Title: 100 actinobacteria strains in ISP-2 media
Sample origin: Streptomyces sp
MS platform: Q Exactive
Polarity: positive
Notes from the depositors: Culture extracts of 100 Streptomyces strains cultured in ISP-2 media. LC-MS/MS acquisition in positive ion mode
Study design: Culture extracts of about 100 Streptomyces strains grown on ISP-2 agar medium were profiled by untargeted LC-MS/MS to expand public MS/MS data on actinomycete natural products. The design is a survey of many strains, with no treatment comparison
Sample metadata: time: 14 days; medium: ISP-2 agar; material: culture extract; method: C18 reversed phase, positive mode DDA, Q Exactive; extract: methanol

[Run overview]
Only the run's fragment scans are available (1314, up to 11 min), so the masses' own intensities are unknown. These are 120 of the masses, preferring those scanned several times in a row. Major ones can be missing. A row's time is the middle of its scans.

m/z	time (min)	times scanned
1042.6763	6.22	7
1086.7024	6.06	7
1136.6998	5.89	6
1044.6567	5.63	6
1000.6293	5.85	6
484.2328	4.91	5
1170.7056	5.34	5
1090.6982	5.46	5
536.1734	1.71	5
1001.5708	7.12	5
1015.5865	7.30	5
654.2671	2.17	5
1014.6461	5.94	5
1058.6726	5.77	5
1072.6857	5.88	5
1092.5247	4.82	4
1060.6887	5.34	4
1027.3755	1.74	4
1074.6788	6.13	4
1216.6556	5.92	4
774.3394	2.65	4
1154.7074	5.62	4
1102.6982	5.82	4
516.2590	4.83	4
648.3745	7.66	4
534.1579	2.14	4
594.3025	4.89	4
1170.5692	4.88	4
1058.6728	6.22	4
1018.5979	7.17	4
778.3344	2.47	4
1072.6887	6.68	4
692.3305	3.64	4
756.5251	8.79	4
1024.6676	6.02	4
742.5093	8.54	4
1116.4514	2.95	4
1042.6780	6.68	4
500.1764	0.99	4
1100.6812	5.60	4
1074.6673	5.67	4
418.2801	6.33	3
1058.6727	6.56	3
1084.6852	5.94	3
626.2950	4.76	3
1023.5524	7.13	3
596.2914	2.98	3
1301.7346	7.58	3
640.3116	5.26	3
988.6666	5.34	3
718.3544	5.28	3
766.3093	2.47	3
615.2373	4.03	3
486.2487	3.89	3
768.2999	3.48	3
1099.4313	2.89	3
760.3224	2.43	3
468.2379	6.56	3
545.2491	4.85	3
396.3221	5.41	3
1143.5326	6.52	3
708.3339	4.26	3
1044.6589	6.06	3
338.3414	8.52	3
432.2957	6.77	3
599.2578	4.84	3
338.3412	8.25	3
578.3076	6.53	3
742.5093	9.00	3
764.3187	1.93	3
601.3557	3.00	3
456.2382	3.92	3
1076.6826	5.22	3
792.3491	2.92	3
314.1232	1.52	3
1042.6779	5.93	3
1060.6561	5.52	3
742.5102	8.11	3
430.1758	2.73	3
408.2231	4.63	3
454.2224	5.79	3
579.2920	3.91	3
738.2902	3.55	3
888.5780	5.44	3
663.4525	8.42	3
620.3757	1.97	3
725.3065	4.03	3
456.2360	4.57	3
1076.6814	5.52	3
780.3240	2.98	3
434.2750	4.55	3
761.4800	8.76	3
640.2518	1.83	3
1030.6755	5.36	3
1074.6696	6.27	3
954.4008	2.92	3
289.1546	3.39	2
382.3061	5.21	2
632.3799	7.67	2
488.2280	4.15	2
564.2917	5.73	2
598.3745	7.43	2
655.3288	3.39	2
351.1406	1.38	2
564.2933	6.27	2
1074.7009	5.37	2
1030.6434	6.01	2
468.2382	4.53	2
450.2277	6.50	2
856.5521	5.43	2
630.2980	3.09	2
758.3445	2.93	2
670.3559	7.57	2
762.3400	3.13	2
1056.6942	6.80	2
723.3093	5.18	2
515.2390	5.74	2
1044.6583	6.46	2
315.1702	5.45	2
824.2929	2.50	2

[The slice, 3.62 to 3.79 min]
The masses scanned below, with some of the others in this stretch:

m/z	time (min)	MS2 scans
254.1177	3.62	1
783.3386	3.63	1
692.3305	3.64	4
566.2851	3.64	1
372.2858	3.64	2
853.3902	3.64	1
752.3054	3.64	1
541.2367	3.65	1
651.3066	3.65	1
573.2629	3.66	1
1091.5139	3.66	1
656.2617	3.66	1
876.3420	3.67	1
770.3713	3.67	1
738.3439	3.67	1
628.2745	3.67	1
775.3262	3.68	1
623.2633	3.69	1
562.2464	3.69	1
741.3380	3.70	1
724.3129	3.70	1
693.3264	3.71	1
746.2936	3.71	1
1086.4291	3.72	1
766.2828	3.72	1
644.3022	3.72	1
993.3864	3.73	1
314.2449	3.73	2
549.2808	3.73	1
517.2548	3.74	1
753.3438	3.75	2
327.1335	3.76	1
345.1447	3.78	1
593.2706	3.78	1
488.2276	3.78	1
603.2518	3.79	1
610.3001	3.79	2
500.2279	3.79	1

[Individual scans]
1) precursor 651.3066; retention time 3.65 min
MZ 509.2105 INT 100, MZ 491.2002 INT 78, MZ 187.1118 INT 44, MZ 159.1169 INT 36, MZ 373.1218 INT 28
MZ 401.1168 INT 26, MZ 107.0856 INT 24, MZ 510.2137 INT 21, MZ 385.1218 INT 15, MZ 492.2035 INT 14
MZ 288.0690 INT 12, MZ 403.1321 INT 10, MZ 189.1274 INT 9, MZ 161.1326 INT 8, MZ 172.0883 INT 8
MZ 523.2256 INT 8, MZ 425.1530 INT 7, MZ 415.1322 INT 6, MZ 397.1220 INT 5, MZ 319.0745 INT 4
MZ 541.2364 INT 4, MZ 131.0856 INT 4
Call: Small ions: 161.1326 C12H17+, 159.1169 C12H15+, 107.0856 C8H11+. Formula candidates: C39H43N2O7+ 0.09. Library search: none.

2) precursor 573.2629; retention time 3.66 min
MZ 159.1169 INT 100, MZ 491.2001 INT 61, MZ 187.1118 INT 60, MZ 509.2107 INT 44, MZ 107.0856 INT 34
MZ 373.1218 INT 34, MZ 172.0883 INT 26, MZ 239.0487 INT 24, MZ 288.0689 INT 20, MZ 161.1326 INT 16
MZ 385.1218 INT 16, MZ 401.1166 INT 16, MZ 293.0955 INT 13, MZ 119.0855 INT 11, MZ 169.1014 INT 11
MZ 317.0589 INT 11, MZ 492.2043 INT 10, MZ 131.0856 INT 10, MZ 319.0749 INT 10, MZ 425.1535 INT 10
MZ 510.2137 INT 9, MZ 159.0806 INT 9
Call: Small ions: 169.1014 C13H13+, 161.1326 C12H17+, 159.1169 C12H15+, 131.0856 C10H11+, 119.0855 C9H11+, 107.0856 C8H11+. Formula candidates: C30H41N2O7S+ 0.11. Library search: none.

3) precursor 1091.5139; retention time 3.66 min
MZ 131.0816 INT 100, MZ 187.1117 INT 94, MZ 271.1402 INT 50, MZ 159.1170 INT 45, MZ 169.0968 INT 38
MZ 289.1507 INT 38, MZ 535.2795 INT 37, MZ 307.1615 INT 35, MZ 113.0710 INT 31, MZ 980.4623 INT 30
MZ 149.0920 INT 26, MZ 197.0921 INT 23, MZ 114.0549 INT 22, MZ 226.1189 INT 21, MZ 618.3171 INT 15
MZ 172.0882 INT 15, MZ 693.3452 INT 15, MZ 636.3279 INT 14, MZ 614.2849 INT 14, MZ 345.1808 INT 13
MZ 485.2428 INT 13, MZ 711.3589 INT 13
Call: Small ions: 159.1170 C12H15+, 149.0920 C5H13N2O3+, 131.0816 C5H11N2O2+, 114.0549 C5H8NO2+, 113.0710 C5H9N2O+. Formula: undetermined. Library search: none.

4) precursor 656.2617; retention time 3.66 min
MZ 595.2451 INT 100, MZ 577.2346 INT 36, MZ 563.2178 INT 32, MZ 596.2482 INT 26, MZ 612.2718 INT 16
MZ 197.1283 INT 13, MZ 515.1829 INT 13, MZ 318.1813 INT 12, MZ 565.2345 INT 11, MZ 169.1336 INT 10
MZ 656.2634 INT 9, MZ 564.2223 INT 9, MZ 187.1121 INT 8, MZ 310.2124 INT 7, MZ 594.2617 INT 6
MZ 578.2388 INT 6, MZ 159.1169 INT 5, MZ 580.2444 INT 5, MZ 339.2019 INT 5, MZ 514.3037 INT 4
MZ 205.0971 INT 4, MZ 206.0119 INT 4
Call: Neutral losses: CO2 to 612.2718. Small ions: 169.1336 C9H17N2O+, 159.1169 C12H15+. Formula: undetermined. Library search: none.

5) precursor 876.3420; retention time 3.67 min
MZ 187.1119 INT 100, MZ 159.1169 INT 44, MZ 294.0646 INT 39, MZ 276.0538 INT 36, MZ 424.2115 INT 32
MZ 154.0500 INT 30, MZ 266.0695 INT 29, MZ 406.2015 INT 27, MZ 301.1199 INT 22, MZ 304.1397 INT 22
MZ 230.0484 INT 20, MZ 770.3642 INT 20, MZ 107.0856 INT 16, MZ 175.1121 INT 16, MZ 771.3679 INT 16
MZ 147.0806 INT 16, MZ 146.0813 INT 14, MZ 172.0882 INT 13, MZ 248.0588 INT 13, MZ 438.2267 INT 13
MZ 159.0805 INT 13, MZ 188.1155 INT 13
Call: Small ions: 159.1169 C12H15+, 154.0500 C7H8NO3+, 146.0813 C6H12NO3+, 107.0856 C8H11+. Formula: undetermined. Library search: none.

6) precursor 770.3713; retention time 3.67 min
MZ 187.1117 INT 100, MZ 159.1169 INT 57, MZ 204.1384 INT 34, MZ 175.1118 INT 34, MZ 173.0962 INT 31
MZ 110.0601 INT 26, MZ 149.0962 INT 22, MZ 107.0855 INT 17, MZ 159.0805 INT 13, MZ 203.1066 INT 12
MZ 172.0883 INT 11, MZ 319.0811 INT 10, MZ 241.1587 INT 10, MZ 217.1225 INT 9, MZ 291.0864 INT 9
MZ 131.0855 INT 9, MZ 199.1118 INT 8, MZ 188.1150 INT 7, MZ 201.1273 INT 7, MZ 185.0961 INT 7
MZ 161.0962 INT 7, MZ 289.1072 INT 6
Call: Tentative composition C36H56N3O15+. Another ion of the same compound would help confirm this.
Peaks:
107.0855 = C8H11+
110.0601 = C6H8NO+
131.0855 = C10H11+
149.0962 = C10H13O+
159.0805 = C11H11O+
159.1169 = C12H15+
161.0962 = C11H13O+
172.0883 = C12H12O+•
173.0962 = C12H13O+
175.1118 = C12H15O+
185.0961 = C13H13O+
187.1117 = C13H15O+
199.1118 = C14H15O+
201.1273 = C14H17O+
203.1066 = C13H15O2+
204.1384 = C13H18NO+
217.1225 = C14H17O2+
241.1587 = C17H21O+
289.1072 = C16H17O5+
291.0864 = C15H15O6+
319.0811 = C16H15O7+

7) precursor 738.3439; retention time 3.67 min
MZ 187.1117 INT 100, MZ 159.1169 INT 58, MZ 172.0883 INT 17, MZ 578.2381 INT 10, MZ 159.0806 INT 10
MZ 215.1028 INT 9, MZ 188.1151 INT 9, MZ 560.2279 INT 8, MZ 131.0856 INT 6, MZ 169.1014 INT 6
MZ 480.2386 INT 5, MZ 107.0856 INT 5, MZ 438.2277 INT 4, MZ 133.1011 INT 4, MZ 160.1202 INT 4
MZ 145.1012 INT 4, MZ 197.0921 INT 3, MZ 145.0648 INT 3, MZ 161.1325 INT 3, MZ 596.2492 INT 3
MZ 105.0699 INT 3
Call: Small ions: 169.1014 C13H13+, 159.1169 C12H15+, 131.0856 C10H11+. Formula: undetermined. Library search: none.

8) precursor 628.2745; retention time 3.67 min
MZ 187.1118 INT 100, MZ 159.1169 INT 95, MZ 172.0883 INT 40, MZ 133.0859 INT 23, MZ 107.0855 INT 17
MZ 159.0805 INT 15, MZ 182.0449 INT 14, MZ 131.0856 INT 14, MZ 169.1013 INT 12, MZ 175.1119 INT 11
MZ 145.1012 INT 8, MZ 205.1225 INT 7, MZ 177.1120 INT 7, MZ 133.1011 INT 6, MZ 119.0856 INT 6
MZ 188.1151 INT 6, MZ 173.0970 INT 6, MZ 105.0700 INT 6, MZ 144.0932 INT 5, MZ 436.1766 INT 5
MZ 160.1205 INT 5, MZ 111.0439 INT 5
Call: Formula candidates: C33H42NO11+ 0.52. Assuming C33H42NO11+: fragment formulas: 436.1766 C25H26NO6+, 205.1225 C13H17O2+, 187.1118 C13H15O+, 182.0449 C8H8NO4+, 177.1120 C8H17O4+, 175.1119 C12H15O+, 173.0970 C12H13O+, 169.1013 C13H13+, 159.1169 C12H15+, 159.0805 C11H11O+, 145.1012 C11H13+, 133.1011 C10H13+, 133.0859 C6H13O3+, 131.0856 C10H11+, 119.0856 C9H11+, 111.0439 C6H7O2+, 107.0855 C8H11+, 105.0700 C8H9+. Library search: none.

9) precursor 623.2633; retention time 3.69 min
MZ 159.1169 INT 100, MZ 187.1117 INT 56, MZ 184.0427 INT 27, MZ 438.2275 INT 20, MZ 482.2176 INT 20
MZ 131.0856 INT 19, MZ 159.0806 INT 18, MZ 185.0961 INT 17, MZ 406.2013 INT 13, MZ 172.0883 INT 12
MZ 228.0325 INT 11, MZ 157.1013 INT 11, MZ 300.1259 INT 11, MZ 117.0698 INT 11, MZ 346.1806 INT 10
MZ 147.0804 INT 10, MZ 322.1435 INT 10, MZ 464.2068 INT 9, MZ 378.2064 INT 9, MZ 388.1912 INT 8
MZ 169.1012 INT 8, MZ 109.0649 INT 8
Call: Small ions: 169.1012 C13H13+, 159.1169 C12H15+, 157.1013 C12H13+, 131.0856 C10H11+, 117.0698 C9H9+, 109.0649 C7H9O+. Formula: undetermined. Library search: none.

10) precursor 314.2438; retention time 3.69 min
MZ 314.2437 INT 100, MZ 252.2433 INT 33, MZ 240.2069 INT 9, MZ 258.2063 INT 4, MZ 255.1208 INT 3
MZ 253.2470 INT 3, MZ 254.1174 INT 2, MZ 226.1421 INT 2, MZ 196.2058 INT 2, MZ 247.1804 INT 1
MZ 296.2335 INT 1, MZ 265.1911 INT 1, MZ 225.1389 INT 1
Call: Ion C16H32N3O3+, likely [M+H]+ of C16H31N3O3; structure open.
Peaks:
196.2058 = C13H26N+ loss of C3H6N2O3
240.2069 = C13H26N3O+ loss of C3H6O2
247.1804 = C15H23N2O+
252.2433 = C15H30N3+ loss of CH2O3
258.2063 = C14H28NO3+ loss of C2H4N2
296.2335 = C16H30N3O2+ loss of H2O
314.2437 = precursor

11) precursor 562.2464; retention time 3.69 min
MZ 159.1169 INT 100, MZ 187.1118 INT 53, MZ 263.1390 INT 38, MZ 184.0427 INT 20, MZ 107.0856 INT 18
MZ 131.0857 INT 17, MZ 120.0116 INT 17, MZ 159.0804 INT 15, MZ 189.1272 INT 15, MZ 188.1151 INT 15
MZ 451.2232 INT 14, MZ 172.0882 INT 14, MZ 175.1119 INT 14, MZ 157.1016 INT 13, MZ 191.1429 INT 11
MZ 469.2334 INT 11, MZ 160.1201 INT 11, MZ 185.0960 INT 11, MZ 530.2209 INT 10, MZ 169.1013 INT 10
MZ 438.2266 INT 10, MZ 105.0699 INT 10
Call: Neutral losses: CH4O to 530.2209. Small ions: 169.1013 C13H13+, 159.1169 C12H15+, 157.1016 C12H13+, 131.0857 C10H11+, 107.0856 C8H11+, 105.0699 C8H9+. Formula: undetermined. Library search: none.

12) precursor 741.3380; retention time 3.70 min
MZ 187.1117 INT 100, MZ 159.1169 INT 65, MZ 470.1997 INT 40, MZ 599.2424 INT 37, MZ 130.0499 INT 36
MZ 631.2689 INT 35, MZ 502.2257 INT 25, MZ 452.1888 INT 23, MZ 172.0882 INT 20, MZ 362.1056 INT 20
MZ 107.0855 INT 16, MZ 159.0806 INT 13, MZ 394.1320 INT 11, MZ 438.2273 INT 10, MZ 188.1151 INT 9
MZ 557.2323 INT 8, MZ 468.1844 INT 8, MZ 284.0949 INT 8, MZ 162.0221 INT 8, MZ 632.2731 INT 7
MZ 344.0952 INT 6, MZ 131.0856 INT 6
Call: Ion C34H53N4O12S+, likely [M+NH4]+ of C34H49N3O12S; structure open. Another ion of the same compound would help confirm this.
Peaks:
107.0855 = C8H11+
130.0499 = C5H8NO3+
131.0856 = C10H11+
159.0806 = C11H11O+
159.1169 = C12H15+
162.0221 = C5H8NO3S+
172.0882 = C12H12O+•
187.1117 = C13H15O+
284.0949 = C13H18NO4S+
557.2323 = C25H37N2O12+ loss of C9H16N2S
599.2424 = C31H39N2O8S+
631.2689 = C32H43N2O9S+

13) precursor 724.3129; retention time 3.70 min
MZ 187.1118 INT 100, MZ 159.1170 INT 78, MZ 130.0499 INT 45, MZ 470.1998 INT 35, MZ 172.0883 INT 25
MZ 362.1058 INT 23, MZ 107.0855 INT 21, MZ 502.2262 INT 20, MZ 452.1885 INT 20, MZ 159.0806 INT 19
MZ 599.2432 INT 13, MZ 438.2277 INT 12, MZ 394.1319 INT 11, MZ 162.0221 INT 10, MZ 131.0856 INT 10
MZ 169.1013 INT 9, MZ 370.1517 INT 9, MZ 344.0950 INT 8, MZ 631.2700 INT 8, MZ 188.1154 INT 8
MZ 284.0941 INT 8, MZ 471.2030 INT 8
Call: Elutes with scan 12, and together they fit one molecule, C34H49N3O12S, as [M+NH4]+ there and [M+H]+ here. So this ion is probably C34H50N3O12S+.
Peaks:
107.0855 = C8H11+
130.0499 = C5H8NO3+
131.0856 = C10H11+
159.0806 = C11H11O+
159.1170 = C12H15+
162.0221 = C5H8NO3S+
169.1013 = C13H13+
172.0883 = C12H12O+•
187.1118 = C13H15O+
284.0941 = C13H18NO4S+
599.2432 = C31H39N2O8S+
631.2700 = C32H43N2O9S+ loss of C2H7NO3

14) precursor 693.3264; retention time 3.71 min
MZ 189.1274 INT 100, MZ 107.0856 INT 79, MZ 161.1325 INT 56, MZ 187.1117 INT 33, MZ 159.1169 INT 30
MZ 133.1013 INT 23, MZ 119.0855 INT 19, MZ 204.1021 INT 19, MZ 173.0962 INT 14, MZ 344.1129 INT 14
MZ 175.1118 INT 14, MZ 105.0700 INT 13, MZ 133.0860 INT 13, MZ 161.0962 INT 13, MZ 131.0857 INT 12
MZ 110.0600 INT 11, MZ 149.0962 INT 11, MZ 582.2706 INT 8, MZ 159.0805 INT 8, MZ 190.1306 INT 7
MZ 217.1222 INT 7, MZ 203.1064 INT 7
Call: Small ions: 161.1325 C12H17+, 159.1169 C12H15+, 149.0962 C10H13O+, 133.1013 C10H13+, 133.0860 C6H13O3+, 131.0857 C10H11+, 119.0855 C9H11+, 107.0856 C8H11+, 105.0700 C8H9+. Formula: undetermined. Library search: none.

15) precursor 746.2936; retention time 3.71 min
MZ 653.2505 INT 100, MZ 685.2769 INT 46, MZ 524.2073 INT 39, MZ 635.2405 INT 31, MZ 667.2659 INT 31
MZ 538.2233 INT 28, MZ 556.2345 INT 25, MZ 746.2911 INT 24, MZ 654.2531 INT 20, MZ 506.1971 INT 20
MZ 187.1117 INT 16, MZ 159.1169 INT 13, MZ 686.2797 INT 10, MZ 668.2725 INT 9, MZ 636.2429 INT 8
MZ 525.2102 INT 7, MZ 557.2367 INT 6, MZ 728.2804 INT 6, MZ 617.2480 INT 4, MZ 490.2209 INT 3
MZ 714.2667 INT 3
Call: Elutes with scan 12, and together they fit one molecule, C34H49N3O12S, as [M+NH4]+ there and [M+Na]+ here. That would make the ion C34H49N3NaO12S+.
Peaks:
159.1169 = C12H15+
187.1117 = C13H15O+
667.2659 = C33H44N2NaO9S+ loss of CH5NO3
685.2769 = C33H46N2NaO10S+ loss of CH3NO2
728.2804 = C34H47N3NaO11S+ loss of H2O
746.2911 = precursor

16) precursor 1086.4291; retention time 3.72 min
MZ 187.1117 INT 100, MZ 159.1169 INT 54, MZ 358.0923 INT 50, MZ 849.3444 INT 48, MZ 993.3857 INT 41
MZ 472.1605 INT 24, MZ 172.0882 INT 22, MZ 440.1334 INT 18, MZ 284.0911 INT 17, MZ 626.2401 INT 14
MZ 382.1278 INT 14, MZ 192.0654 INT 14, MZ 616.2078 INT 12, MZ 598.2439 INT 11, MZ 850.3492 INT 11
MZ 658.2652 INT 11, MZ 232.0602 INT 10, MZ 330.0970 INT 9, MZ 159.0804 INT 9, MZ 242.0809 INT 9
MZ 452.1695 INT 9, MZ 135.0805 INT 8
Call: Small ions: 159.1169 C12H15+, 135.0805 C9H11O+. Formula: undetermined. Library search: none.

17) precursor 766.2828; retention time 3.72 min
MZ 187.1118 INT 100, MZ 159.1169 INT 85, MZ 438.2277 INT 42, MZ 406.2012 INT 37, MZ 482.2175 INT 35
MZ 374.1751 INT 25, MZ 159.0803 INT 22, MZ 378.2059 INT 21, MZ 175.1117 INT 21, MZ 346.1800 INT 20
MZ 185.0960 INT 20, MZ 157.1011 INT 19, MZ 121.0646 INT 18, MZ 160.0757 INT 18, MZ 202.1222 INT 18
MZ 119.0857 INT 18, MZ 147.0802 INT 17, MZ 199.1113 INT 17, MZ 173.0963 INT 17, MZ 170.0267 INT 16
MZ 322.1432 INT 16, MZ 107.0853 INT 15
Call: Small ions: 159.1169 C12H15+, 157.1011 C12H13+, 119.0857 C9H11+, 107.0853 C8H11+. Formula: undetermined. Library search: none.

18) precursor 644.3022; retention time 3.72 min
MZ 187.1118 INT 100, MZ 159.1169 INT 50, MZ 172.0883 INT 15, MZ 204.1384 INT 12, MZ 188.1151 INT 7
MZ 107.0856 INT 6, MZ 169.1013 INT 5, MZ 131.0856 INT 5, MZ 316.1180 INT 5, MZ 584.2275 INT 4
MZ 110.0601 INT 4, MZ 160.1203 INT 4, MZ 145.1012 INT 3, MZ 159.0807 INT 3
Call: Small ions: 169.1013 C13H13+, 159.1169 C12H15+, 131.0856 C10H11+, 107.0856 C8H11+. Formula candidates: C29H46N3O13+ 0.13. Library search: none.

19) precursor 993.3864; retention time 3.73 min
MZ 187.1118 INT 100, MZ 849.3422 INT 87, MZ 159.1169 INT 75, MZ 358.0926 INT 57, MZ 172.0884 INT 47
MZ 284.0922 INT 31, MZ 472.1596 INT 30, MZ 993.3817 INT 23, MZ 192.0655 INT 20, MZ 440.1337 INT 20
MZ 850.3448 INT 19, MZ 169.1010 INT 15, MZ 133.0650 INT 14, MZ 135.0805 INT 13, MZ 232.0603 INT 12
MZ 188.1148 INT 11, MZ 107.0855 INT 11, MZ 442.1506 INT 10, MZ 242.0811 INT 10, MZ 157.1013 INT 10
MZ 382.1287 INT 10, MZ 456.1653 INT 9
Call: Small ions: 169.1010 C13H13+, 159.1169 C12H15+, 157.1013 C12H13+, 135.0805 C9H11O+, 107.0855 C8H11+. Formula: undetermined. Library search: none.

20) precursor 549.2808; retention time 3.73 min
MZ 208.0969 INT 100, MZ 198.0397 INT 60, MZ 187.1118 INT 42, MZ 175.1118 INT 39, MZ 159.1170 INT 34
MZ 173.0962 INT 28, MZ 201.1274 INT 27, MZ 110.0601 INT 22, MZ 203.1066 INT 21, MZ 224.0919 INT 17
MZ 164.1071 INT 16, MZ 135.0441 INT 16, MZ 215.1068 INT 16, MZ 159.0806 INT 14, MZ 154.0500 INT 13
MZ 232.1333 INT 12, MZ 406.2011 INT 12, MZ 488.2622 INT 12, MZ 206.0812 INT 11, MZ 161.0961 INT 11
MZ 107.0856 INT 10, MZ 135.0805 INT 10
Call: Ion C28H41N2O9+, likely [M+H]+ of C28H40N2O9; structure open.
Possible structures for C28H40N2O9 [M+H]+ (probability):
COC1C=CC=C(C)C(=O)Nc2cc(O)c(O)c(c2O)CC(C)CC(OC)C(O)C(C)C=C(C)C1OC(N)=O: 0.18
none of these: 0.82
Peaks:
107.0856 = C8H11+
110.0601 = C6H8NO+
135.0441 = C8H7O2+
135.0805 = C9H11O+
154.0500 = C7H8NO3+
159.0806 = C11H11O+
159.1170 = C12H15+
161.0961 = C11H13O+
164.1071 = C10H14NO+
173.0962 = C12H13O+
175.1118 = C12H15O+
187.1118 = C13H15O+
198.0397 = C8H8NO5+
201.1274 = C14H17O+
203.1066 = C13H15O2+
206.0812 = C11H12NO3+
208.0969 = C11H14NO3+
215.1068 = C14H15O2+
224.0919 = C11H14NO4+
232.1333 = C14H18NO2+
406.2011 = C25H28NO4+
488.2622 = C27H38NO7+ loss of CH3NO2

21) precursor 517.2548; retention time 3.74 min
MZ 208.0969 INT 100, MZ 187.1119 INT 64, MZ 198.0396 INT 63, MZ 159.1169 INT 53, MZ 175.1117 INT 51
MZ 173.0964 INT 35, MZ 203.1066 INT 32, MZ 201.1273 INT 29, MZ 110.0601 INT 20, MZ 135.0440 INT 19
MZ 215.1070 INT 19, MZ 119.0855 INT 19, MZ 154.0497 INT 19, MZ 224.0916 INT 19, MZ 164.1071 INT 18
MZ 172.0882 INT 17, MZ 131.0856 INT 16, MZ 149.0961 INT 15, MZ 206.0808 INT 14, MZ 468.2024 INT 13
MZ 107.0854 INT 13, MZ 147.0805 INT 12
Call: Tentative composition C27H37N2O8+.
Peaks:
107.0854 = C8H11+
110.0601 = C6H8NO+
119.0855 = C9H11+
131.0856 = C10H11+
135.0440 = C8H7O2+
147.0805 = C10H11O+
149.0961 = C10H13O+
154.0497 = C7H8NO3+
159.1169 = C12H15+
164.1071 = C10H14NO+
172.0882 = C12H12O+•
173.0964 = C12H13O+
175.1117 = C12H15O+
187.1119 = C13H15O+
198.0396 = C8H8NO5+
201.1273 = C14H17O+
203.1066 = C13H15O2+
206.0808 = C11H12NO3+
208.0969 = C11H14NO3+
215.1070 = C14H15O2+
224.0916 = C11H14NO4+
468.2024 = C26H30NO7+

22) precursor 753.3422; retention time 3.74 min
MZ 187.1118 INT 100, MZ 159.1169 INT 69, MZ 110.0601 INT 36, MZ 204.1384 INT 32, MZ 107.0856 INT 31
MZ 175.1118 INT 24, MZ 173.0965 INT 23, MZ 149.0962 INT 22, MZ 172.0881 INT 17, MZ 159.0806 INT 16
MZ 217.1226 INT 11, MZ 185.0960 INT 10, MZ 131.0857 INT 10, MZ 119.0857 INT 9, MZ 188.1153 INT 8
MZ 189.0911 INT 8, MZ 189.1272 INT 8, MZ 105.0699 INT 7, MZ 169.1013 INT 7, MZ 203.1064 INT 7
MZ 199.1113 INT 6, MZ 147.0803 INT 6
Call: Best formula C31H52N4O17 as [M+H]+; not identified further.
Peaks:
105.0699 = C8H9+
107.0856 = C8H11+
110.0601 = C6H8NO+
119.0857 = C9H11+
131.0857 = C10H11+
147.0803 = C10H11O+
149.0962 = C10H13O+
159.0806 = C11H11O+
159.1169 = C12H15+
169.1013 = C13H13+
172.0881 = C12H12O+•
173.0965 = C12H13O+
175.1118 = C12H15O+
185.0960 = C13H13O+
187.1118 = C13H15O+
189.0911 = C12H13O2+
189.1272 = C13H17O+
199.1113 = C14H15O+
203.1064 = C13H15O2+
204.1384 = C13H18NO+
217.1226 = C14H17O2+

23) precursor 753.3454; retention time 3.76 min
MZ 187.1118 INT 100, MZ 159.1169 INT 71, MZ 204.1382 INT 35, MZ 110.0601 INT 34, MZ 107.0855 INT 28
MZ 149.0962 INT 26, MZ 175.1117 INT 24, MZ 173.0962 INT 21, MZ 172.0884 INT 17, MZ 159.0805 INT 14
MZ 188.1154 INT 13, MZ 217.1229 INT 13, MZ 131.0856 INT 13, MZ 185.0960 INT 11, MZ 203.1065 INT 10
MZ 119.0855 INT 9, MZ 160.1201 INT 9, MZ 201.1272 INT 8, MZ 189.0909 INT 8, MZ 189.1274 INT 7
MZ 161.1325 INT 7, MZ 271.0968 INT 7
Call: Small ions: 161.1325 C12H17+, 159.1169 C12H15+, 149.0962 C10H13O+, 131.0856 C10H11+, 119.0855 C9H11+, 110.0601 C6H8NO+, 107.0855 C8H11+. Formula: undetermined. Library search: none.

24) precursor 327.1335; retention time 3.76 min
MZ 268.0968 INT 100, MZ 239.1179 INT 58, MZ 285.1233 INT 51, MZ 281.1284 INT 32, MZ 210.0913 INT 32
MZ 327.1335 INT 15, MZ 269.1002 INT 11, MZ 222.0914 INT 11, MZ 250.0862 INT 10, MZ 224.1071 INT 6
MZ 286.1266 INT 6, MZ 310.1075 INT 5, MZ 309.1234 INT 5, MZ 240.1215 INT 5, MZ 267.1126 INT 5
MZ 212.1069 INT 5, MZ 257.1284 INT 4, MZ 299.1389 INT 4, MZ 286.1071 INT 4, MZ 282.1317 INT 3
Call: Tentative composition C18H19N2O4+.
Peaks:
210.0913 = C14H12NO+ loss of C4H7NO3
212.1069 = C14H14NO+ loss of C4H5NO3
222.0914 = C15H12NO+ loss of C3H7NO3
224.1071 = C15H14NO+ loss of C3H5NO3
239.1179 = C15H15N2O+ loss of C3H4O3
250.0862 = C16H12NO2+ loss of C2H7NO2
257.1284 = C15H17N2O2+ loss of C3H2O2
267.1126 = C16H15N2O2+ loss of C2H4O2
268.0968 = C16H14NO3+ loss of C2H5NO
281.1284 = C17H17N2O2+ loss of CH2O2
285.1233 = C16H17N2O3+ loss of C2H2O
299.1389 = C17H19N2O3+ loss of CO
309.1234 = C18H17N2O3+ loss of H2O
310.1075 = C18H16NO4+ loss of NH3
327.1335 = precursor

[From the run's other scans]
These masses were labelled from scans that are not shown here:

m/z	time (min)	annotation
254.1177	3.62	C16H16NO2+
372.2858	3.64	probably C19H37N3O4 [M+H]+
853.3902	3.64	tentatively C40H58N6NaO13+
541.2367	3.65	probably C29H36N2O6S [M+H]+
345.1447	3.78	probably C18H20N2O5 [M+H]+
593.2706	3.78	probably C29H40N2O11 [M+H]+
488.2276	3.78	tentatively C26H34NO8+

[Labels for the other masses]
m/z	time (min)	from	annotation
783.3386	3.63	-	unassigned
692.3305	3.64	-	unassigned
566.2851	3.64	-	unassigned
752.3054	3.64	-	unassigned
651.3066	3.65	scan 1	unassigned
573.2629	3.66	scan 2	unassigned
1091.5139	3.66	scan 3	unassigned
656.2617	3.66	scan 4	unassigned
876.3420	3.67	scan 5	unassigned
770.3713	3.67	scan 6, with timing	tentatively C36H56N3O15+, though it may just be [M+NH4]+ of the molecule that gives 753.3438 (C31H52N4O17)
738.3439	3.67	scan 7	unassigned
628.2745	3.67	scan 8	unassigned
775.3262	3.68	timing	probably [M+Na]+ of the molecule that gives 753.3438 (C31H52N4O17)
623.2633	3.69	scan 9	unassigned
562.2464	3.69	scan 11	unassigned
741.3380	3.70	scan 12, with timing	probably [M+NH4]+ of the molecule that gives 724.3129 (C34H49N3O12S)
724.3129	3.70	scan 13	probably C34H49N3O12S [M+H]+
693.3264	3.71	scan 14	unassigned
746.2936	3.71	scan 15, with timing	probably [M+Na]+ of the molecule that gives 724.3129 (C34H49N3O12S)
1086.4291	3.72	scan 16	unassigned
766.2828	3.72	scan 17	unassigned
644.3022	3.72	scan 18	unassigned
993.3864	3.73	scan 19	unassigned
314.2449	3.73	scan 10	probably C16H31N3O3 [M+H]+
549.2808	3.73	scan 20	probably C28H40N2O9 [M+H]+
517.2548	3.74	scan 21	tentatively C27H37N2O8+
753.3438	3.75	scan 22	probably C31H52N4O17 [M+H]+
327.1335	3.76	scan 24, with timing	probably [M+H-H2O]+ of the molecule that gives 345.1447 (C18H20N2O5)
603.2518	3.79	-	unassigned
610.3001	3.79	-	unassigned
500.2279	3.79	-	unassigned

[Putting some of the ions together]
- At 3.70 min, 3 masses probably come from one molecule, C34H49N3O12S: 724.3129 [M+H]+, 746.2936 [M+Na]+ and 741.3380 [M+NH4]+.
- At 3.75 min, 2 masses probably come from one molecule, C31H52N4O17: 753.3438 [M+H]+ and 775.3262 [M+Na]+.
- At 3.78 min, 2 masses probably come from one molecule, C18H20N2O5: 345.1447 [M+H]+ and 327.1335 [M+H-H2O]+.